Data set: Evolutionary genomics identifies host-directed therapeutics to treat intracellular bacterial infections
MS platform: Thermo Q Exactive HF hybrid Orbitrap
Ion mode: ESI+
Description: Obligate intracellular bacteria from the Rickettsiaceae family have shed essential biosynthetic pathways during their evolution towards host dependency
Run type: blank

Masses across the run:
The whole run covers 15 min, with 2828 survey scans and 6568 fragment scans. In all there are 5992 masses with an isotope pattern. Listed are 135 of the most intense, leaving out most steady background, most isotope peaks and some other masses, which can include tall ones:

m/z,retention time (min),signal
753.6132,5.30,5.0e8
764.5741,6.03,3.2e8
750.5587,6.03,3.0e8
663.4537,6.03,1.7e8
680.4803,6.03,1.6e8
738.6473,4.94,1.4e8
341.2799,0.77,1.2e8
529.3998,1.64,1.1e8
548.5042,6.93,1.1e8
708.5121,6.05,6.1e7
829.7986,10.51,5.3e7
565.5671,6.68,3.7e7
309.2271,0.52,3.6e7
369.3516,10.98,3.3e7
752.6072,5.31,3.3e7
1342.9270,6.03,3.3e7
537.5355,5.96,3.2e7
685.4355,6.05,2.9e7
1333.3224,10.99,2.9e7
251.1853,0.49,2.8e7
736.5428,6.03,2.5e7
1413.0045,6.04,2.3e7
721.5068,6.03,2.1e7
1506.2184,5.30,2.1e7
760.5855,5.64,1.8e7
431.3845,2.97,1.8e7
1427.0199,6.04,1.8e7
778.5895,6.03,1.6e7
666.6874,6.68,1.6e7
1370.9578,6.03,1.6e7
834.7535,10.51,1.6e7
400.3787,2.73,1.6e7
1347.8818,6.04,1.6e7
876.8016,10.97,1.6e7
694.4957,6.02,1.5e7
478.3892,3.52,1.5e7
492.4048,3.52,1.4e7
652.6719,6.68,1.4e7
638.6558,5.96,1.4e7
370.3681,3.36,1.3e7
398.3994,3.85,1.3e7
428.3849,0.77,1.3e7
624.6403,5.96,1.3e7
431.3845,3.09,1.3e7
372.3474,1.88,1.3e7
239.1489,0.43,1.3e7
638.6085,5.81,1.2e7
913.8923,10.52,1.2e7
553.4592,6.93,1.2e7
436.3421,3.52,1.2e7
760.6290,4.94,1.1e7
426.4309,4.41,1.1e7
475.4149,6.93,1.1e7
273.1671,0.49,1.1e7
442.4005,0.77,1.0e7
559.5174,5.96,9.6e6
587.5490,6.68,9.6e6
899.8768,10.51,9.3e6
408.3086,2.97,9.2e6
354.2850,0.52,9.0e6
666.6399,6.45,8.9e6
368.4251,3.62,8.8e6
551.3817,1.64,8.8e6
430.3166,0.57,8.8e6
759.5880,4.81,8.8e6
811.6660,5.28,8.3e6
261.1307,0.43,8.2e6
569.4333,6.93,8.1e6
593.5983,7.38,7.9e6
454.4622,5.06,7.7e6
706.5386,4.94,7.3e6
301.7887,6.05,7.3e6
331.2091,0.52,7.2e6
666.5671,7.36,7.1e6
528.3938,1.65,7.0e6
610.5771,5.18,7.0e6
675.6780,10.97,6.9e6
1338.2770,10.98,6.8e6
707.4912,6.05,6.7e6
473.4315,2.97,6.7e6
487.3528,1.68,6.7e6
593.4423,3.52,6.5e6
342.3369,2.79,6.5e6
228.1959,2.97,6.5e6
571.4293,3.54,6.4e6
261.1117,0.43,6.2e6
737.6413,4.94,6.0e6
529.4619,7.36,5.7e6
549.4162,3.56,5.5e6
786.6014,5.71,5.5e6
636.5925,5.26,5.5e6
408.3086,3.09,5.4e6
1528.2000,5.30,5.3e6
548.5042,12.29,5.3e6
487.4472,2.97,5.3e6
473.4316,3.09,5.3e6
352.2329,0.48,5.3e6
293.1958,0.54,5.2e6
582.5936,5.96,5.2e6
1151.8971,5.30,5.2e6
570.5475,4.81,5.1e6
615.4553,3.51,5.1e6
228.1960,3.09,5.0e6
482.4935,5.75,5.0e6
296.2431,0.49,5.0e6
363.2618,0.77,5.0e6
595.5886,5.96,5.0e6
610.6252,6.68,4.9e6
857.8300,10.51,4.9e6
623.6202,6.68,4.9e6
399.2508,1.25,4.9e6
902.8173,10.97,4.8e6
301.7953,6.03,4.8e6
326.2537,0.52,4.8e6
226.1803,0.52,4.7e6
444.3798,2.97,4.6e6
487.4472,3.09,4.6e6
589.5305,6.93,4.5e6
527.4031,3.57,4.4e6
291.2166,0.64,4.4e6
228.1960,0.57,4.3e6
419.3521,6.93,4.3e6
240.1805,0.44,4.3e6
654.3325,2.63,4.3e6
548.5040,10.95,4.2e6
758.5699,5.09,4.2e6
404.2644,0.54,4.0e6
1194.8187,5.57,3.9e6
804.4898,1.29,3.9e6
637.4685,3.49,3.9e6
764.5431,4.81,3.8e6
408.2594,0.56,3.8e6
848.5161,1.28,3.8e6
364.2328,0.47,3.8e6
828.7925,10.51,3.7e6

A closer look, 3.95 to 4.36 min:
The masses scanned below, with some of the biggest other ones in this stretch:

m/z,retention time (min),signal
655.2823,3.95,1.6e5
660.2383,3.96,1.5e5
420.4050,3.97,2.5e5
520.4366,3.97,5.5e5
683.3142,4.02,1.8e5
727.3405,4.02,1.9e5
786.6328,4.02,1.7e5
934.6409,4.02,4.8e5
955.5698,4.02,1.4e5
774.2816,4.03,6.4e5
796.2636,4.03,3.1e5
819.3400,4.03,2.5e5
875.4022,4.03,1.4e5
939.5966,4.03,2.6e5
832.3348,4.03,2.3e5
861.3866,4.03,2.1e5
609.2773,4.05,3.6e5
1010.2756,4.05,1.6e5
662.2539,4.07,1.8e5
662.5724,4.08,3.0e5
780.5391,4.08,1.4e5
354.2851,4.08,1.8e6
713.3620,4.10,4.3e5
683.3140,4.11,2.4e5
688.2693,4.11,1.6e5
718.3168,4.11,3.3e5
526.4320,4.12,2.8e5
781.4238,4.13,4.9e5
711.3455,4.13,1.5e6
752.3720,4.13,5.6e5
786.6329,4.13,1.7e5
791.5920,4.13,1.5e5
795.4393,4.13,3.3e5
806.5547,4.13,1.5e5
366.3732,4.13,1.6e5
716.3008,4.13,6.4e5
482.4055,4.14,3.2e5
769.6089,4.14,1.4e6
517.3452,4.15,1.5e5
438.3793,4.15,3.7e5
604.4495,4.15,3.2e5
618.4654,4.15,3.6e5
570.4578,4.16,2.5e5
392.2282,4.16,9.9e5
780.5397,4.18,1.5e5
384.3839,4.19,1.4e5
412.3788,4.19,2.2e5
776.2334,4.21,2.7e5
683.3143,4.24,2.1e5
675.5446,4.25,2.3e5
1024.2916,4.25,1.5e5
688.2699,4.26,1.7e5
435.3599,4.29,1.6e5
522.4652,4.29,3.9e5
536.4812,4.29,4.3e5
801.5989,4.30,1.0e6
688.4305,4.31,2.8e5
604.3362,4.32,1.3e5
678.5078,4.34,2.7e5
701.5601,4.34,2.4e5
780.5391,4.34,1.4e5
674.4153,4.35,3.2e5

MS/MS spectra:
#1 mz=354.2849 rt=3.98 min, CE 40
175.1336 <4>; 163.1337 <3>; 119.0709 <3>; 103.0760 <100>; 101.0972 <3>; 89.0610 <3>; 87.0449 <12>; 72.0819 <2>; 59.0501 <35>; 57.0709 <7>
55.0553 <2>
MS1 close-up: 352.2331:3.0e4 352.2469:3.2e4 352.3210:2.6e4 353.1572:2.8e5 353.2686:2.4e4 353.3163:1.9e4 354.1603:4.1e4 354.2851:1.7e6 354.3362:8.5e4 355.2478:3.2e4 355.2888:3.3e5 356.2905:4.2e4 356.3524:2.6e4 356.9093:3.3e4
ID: Likely formula C17H36O6 ([M+NH4]+, ion C17H40NO6+). (p = 0.95). Class: Organooxygen compounds.
Assigned peaks: 103.0760: C5H11O2+; 87.0449: C4H7O2+; 59.0501: C3H7O+; 57.0709: C4H9+
Possible structures for C17H36O6 [M+NH4]+ (probability): CCCCOCCOCCOCOCCOCCOCCCC 38%; other 62%

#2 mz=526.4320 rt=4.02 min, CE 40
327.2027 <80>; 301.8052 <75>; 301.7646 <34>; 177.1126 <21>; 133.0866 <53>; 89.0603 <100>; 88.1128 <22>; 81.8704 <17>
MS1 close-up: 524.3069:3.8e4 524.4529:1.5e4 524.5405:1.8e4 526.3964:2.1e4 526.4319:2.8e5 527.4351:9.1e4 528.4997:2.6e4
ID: The ion is C27H60NO8+. (p = 0.94). Class: Organooxygen compounds.
Assigned peaks: 327.2027: C14H31O8+

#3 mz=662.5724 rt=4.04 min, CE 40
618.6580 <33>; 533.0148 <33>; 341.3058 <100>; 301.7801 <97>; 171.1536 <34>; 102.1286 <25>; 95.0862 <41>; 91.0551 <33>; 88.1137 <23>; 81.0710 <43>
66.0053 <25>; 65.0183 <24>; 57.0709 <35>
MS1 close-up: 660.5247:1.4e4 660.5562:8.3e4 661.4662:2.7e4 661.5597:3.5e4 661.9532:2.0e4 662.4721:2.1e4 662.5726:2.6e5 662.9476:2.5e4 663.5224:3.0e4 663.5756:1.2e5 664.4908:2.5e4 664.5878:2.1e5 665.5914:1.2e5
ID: Best ion formula, uncertain: C41H76NO5+.

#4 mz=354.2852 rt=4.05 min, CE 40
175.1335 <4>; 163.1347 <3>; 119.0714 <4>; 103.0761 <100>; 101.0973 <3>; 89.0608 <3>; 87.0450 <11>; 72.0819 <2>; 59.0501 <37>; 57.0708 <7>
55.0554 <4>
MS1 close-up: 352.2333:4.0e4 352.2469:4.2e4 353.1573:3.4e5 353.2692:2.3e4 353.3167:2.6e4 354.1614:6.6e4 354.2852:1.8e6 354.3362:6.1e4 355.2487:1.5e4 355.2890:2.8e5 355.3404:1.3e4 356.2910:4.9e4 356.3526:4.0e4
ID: Likely formula C17H36O6 ([M+NH4]+, ion C17H40NO6+). (p = 0.95). Class: Organooxygen compounds.
Assigned peaks: 103.0761: C5H11O2+; 87.0450: C4H7O2+; 59.0501: C3H7O+; 57.0708: C4H9+
Possible structures for C17H36O6 [M+NH4]+ (probability): CCCCOCCOCCOCOCCOCCOCCCC 38%; other 62%

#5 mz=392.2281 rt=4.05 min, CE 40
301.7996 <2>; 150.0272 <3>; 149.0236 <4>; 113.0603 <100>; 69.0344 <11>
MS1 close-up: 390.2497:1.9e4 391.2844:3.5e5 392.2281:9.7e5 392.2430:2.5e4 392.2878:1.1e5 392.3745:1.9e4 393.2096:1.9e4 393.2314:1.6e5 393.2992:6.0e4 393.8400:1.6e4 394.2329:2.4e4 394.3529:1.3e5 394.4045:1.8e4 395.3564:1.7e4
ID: Tentatively C=C(C)C(=O)OCCOCCOCCOCCOCCOC(=O)C(=C)C (C18H30O8, [M+NH4]+). (p = 0.67).
Assigned peaks: 113.0603: C6H9O2+; 69.0344: C4H5O+
Possible structures for C18H30O8 [M+NH4]+ (probability): C=C(C)C(=O)OCCOCCOCCOCCOCCOC(=O)C(=C)C 67%; other 33%

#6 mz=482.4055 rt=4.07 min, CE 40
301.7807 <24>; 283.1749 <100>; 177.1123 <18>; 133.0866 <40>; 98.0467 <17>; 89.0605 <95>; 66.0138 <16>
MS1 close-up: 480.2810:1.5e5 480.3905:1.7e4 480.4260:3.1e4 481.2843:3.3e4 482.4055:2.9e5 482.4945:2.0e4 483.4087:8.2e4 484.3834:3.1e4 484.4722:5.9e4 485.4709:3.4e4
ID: The ion is C25H56NO7+. This scan alone may not settle the call.

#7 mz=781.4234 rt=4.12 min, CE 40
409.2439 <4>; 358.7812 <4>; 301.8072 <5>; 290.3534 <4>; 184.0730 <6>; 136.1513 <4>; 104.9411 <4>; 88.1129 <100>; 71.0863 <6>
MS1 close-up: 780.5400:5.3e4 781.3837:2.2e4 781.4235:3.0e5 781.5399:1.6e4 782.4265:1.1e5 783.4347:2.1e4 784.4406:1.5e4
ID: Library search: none. No formula scored well. Fragments with one fitting formula: 88.1129 C5H14N+, 71.0863 C5H11+.

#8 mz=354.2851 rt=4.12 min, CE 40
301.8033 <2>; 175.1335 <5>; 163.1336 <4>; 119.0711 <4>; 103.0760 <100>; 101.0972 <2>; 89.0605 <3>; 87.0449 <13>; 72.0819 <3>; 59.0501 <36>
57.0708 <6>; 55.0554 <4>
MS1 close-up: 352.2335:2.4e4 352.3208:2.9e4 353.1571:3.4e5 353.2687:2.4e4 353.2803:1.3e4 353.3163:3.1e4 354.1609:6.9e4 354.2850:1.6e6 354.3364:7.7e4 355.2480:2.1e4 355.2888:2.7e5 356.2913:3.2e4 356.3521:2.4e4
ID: Likely formula C17H36O6 ([M+NH4]+, ion C17H40NO6+). (p = 0.95). Class: Organooxygen compounds.
Assigned peaks: 175.1335: C9H19O3+; 163.1336: C8H19O3+; 119.0711: C5H11O3+; 103.0760: C5H11O2+; 87.0449: C4H7O2+; 59.0501: C3H7O+; 57.0708: C4H9+
Possible structures for C17H36O6 [M+NH4]+ (probability): CCCCOCCOCCOCOCCOCCOCCCC 38%; other 62%

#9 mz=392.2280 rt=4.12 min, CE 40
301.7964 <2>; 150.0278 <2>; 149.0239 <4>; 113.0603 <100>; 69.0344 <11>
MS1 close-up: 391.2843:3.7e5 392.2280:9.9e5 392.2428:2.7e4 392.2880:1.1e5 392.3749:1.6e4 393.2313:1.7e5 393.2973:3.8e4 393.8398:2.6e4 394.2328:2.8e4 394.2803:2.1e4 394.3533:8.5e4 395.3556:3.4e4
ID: Tentatively C=C(C)C(=O)OCCOCCOCCOCCOCCOC(=O)C(=C)C (C18H30O8, [M+NH4]+). (p = 0.68).
Assigned peaks: 149.0239: C8H5O3+; 113.0603: C6H9O2+; 69.0344: C4H5O+
Possible structures for C18H30O8 [M+NH4]+ (probability): C=C(C)C(=O)OCCOCCOCCOCCOCCOC(=O)C(=C)C 68%; other 32%

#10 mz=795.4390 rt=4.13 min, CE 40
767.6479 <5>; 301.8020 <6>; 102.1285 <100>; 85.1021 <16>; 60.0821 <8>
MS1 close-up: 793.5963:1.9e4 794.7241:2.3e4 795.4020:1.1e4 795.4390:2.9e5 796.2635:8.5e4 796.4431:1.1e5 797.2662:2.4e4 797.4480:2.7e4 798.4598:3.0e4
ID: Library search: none. No formula scored well. Fragments with one fitting formula: 102.1285 C6H16N+, 85.1021 C6H13+.

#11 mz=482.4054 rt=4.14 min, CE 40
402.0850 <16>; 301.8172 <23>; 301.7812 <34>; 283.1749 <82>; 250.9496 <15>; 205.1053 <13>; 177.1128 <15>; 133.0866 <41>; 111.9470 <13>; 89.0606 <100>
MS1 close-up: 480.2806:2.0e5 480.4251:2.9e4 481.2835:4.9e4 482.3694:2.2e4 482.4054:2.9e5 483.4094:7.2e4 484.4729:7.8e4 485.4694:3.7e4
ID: The ion is C25H56NO7+. This scan alone may not settle the call.

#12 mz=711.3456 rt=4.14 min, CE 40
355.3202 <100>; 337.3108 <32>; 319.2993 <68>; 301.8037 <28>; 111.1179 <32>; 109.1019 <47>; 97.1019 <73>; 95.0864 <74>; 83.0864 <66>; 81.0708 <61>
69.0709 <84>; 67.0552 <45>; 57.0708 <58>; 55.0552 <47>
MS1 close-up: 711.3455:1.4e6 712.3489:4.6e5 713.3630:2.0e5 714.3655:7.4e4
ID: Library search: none. No formula scored well. Fragments with one fitting formula: 111.1179 C8H15+, 109.1019 C8H13+, 97.1019 C7H13+, 95.0864 C7H11+, 83.0864 C6H11+, 81.0708 C6H9+, 69.0709 C5H9+, 67.0552 C5H7+.

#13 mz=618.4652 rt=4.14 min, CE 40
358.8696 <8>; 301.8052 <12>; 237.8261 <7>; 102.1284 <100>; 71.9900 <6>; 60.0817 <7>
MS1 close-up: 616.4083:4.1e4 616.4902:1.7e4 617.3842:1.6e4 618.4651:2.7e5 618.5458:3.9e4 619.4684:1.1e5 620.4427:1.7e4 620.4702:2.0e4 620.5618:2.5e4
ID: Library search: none. Candidate ion formulas, none certain: C37H65NO4P+ 0.15. Fragments with one fitting formula: 102.1284 C6H16N+.

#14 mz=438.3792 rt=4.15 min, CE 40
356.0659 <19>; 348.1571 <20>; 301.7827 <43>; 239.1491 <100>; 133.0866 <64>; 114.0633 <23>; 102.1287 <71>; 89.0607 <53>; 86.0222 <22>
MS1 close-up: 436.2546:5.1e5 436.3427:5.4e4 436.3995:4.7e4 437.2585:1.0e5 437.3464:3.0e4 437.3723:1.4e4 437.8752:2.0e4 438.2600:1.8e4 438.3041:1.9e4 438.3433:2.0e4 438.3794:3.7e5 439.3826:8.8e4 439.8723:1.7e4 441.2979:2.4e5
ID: Best ion formula, uncertain: C23H52NO6+. This scan alone may not settle the call.

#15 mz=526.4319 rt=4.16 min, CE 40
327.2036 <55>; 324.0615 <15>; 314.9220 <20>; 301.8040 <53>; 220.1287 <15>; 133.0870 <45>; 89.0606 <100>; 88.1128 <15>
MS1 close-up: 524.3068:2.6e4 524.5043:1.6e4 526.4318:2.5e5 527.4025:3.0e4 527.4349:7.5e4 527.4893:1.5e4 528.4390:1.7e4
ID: Likely formula C27H56O8 ([M+NH4]+, ion C27H60NO8+). (p = 0.84). Class: Organooxygen compounds.
Assigned peaks: 327.2036: C14H31O8+
Possible structures for C27H56O8 [M+NH4]+ (probability): CCCCCCCCCCCCCOCCOCCOCCOCCOCCOCCOCCO 26%; CCCCCCCCCCCC(C)OCCOCCOCCOCCOCCOCCOCCO (in silico) 6%; other 68%

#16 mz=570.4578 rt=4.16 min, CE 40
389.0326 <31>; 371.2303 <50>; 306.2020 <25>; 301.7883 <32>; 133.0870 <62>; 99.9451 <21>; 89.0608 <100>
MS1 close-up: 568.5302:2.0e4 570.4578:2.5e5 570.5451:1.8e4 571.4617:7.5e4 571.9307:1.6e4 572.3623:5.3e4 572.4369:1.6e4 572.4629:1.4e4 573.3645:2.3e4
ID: Likely formula C29H60O9 ([M+NH4]+, ion C29H64NO9+). (p = 0.90). Class: Organooxygen compounds. This scan alone may not settle the call.
Assigned peaks: 371.2303: C16H35O9+; 133.0870: C6H13O3+; 89.0608: C4H9O2+
Possible structures for C29H60O9 [M+NH4]+ (probability): CCCCCCCCCCCC(C)OCCOCCOCCOCCOCCOCCOCCOCCO 23%; CCCCCCCCCCCCCOCCOCCOCCOCCOCCOCCOCCOCCO 13%; CCCCCCCCCCC(CC)OCCOCCOCCOCCOCCOCCOCCOCCO (in silico) 3%; CCCCCCC(CCCCCC)OCCOCCOCCOCCOCCOCCOCCOCCO (in silico) 3%; other 58%

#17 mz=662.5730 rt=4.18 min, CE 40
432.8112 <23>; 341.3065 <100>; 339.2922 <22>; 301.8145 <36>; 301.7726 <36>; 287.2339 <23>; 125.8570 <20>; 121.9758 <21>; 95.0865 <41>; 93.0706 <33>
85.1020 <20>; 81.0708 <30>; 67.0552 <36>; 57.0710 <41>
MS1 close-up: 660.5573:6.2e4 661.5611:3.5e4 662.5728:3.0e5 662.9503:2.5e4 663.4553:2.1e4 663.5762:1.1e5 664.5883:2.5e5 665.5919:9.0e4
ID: Best ion formula, uncertain: C41H76NO5+.
Assigned peaks: 341.3065: C21H41O3+; 339.2922: C21H39O3+; 95.0865: C7H11+; 93.0706: C7H9+; 85.1020: C6H13+; 81.0708: C6H9+; 67.0552: C5H7+; 57.0710: C4H9+

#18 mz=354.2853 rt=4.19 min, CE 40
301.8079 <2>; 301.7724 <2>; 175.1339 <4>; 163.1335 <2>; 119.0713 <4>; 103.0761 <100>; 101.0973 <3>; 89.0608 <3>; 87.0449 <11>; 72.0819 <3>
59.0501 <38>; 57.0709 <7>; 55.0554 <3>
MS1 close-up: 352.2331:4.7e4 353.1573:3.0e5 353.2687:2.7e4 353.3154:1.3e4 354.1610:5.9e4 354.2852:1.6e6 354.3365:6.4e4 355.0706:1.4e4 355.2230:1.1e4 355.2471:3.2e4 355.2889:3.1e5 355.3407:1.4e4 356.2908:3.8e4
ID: Likely formula C17H36O6 ([M+NH4]+, ion C17H40NO6+). (p = 0.95). Class: Organooxygen compounds.
Assigned peaks: 103.0761: C5H11O2+; 87.0449: C4H7O2+; 59.0501: C3H7O+; 57.0709: C4H9+
Possible structures for C17H36O6 [M+NH4]+ (probability): CCCCOCCOCCOCOCCOCCOCCCC 38%; other 62%

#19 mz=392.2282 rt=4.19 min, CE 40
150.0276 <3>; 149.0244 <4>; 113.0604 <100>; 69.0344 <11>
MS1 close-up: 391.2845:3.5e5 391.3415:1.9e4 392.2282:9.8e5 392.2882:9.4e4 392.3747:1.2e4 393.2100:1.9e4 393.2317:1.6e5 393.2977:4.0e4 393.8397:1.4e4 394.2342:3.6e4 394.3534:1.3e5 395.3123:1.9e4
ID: Tentatively C=C(C)C(=O)OCCOCCOCCOCCOCCOC(=O)C(=C)C (C18H30O8, [M+NH4]+). (p = 0.68).
Assigned peaks: 149.0244: C8H5O3+; 113.0604: C6H9O2+; 69.0344: C4H5O+
Possible structures for C18H30O8 [M+NH4]+ (probability): C=C(C)C(=O)OCCOCCOCCOCCOCCOC(=O)C(=C)C 68%; other 32%

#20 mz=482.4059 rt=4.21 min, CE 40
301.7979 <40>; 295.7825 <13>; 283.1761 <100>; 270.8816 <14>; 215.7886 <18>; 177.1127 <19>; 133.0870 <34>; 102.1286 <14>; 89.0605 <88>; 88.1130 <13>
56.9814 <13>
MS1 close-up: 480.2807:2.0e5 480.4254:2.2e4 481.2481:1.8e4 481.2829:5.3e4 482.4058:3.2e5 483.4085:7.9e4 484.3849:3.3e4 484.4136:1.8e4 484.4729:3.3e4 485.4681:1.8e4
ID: Likely formula C25H52O7 ([M+NH4]+, ion C25H56NO7+). (p = 0.89).
Assigned peaks: 283.1761: C12H27O7+
Possible structures for C25H52O7 [M+NH4]+ (probability): CCCCCCCCCCCCCOCCOCCOCCOCCOCCOCCO 28%; CCCCCCCCCCCC(C)OCCOCCOCCOCCOCCOCCO (in silico) 6%; other 66%

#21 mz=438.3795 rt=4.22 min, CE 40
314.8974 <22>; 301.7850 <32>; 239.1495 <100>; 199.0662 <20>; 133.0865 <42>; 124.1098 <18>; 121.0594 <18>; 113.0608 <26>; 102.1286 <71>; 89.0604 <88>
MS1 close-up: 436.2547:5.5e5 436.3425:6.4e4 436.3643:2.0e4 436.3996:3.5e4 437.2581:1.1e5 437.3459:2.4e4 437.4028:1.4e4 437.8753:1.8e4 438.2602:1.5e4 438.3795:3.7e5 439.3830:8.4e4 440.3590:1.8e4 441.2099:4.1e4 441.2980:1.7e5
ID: The ion is C23H52NO6+. (p = 0.96). Class: Organooxygen compounds.
Assigned peaks: 239.1495: C10H23O6+; 113.0608: C6H9O2+

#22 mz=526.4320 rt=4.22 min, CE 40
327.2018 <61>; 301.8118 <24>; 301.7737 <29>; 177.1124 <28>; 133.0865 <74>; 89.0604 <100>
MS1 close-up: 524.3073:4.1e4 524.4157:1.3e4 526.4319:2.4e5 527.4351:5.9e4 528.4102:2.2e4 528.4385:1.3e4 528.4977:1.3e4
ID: Likely formula C27H56O8 ([M+NH4]+, ion C27H60NO8+). This scan alone may not settle the call. (p = 0.83).
Possible structures for C27H56O8 [M+NH4]+ (probability): CCCCCCCCCCCCCOCCOCCOCCOCCOCCOCCOCCO 21%; CCCCCCCCCCCC(C)OCCOCCOCCOCCOCCOCCOCCO (in silico) 5%; other 74%

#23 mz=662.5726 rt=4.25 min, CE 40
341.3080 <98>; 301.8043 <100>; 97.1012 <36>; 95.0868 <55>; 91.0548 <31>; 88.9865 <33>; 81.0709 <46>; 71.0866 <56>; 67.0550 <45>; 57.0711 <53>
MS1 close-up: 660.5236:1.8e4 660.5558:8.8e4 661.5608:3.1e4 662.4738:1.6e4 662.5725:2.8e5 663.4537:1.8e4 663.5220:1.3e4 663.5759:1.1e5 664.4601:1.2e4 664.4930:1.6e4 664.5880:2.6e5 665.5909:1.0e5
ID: Best ion formula, uncertain: C41H76NO5+. (p = 0.78).
Assigned peaks: 341.3080: C21H41O3+; 97.1012: C7H13+; 95.0868: C7H11+; 91.0548: C7H7+; 81.0709: C6H9+; 71.0866: C5H11+; 67.0550: C5H7+; 57.0711: C4H9+

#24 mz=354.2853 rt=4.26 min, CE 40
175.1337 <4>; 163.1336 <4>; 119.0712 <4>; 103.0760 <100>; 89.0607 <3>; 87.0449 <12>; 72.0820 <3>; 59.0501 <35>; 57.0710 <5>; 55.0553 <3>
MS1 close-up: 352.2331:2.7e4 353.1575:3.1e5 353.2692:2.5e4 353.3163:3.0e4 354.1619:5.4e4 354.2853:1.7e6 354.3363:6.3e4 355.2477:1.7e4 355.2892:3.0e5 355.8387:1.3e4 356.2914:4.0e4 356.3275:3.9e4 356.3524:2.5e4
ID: Likely formula C17H36O6 ([M+NH4]+, ion C17H40NO6+). (p = 0.95). Class: Organooxygen compounds.
Assigned peaks: 103.0760: C5H11O2+; 87.0449: C4H7O2+; 59.0501: C3H7O+; 57.0710: C4H9+
Possible structures for C17H36O6 [M+NH4]+ (probability): CCCCOCCOCCOCOCCOCCOCCCC 38%; other 62%

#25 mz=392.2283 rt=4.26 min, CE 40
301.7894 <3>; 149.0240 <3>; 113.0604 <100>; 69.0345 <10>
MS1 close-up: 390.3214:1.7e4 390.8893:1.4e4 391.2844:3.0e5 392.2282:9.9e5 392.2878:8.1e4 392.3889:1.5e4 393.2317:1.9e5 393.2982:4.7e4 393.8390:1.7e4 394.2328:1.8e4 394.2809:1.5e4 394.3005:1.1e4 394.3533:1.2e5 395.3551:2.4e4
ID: The ion is C18H34NO8+. (p = 0.93).
Assigned peaks: 113.0604: C6H9O2+; 69.0345: C4H5O+

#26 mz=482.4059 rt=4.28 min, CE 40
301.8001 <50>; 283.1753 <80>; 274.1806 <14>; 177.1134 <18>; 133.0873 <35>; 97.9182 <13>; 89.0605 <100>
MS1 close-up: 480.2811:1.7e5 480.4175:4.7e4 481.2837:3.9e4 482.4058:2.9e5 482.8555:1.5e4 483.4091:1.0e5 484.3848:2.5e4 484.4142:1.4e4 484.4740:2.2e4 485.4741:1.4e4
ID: The ion is C25H56NO7+. This scan alone may not settle the call.

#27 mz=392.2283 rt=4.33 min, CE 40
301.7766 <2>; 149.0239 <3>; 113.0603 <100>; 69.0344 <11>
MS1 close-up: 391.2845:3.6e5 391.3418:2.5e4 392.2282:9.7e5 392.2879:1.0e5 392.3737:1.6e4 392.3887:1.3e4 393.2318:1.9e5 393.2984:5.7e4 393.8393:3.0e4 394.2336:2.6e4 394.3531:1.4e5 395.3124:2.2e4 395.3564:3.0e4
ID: The ion is C18H34NO8+. (p = 0.98). Class: Carboxylic acids and derivatives.
Assigned peaks: 113.0603: C6H9O2+; 69.0344: C4H5O+

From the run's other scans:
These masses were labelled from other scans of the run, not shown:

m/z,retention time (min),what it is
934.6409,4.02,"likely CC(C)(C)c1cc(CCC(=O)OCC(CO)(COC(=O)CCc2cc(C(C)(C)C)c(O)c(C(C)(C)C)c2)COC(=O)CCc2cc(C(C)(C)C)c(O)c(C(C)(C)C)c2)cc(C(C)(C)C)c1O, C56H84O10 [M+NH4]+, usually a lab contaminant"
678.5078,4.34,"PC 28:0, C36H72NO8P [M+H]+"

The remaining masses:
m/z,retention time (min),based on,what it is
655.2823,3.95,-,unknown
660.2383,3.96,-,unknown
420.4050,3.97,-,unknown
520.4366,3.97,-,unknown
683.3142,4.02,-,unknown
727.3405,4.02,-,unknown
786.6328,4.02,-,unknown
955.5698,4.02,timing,"probably [M+K]+ of the molecule that gives 934.6409 (C56H84O10), usually a lab contaminant"
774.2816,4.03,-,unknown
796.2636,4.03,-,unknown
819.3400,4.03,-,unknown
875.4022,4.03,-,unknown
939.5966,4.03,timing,"probably [M+Na]+ of the molecule that gives 934.6409 (C56H84O10), usually a lab contaminant"
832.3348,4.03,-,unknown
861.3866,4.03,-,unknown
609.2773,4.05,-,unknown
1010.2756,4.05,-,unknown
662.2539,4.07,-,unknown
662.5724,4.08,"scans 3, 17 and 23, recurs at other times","tentatively C41H76NO5+ (perhaps background, or a peak's tail)"
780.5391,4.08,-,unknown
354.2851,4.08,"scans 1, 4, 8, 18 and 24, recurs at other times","probably C17H36O6 [M+NH4]+ (perhaps background, or a peak's tail)"
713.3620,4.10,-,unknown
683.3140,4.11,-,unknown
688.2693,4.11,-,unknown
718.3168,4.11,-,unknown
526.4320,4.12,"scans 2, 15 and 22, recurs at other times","probably C27H56O8 [M+NH4]+ (perhaps background, or a peak's tail)"
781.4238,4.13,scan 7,unknown
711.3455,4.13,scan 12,unknown
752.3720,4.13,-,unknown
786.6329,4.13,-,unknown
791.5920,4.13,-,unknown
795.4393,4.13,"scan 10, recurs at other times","unknown (perhaps background, or a peak's tail)"
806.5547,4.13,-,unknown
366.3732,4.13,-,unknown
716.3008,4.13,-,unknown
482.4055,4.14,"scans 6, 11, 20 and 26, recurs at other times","probably C25H52O7 [M+NH4]+ (perhaps background, or a peak's tail)"
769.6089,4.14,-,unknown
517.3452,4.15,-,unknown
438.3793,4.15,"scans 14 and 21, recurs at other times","tentatively C23H52NO6+ (perhaps background, or a peak's tail)"
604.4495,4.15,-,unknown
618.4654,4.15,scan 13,unknown
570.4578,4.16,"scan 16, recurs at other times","probably C29H60O9 [M+NH4]+ (perhaps background, or a peak's tail)"
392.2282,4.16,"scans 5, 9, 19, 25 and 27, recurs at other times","tentatively C=C(C)C(=O)OCCOCCOCCOCCOCCOC(=O)C(=C)C, C18H30O8 [M+NH4]+, usually a lab contaminant (perhaps background, or a peak's tail)"
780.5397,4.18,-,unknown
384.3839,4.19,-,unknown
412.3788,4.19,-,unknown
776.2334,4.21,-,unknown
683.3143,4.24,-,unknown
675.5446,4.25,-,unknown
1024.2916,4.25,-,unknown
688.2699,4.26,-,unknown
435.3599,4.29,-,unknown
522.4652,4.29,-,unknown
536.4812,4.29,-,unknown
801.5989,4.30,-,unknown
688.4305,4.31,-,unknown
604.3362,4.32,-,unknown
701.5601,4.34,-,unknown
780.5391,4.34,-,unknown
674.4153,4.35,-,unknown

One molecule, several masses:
- At 4.02 min, 3 masses probably come from one molecule, likely CC(C)(C)c1cc(CCC(=O)OCC(CO)(COC(=O)CCc2cc(C(C)(C)C)c(O)c(C(C)(C)C)c2)COC(=O)CCc2cc(C(C)(C)C)c(O)c(C(C)(C)C)c2)cc(C(C)(C)C)c1O (C56H84O10), usually a lab contaminant: 934.6409 [M+NH4]+, 939.5966 [M+Na]+ and 955.5698 [M+K]+.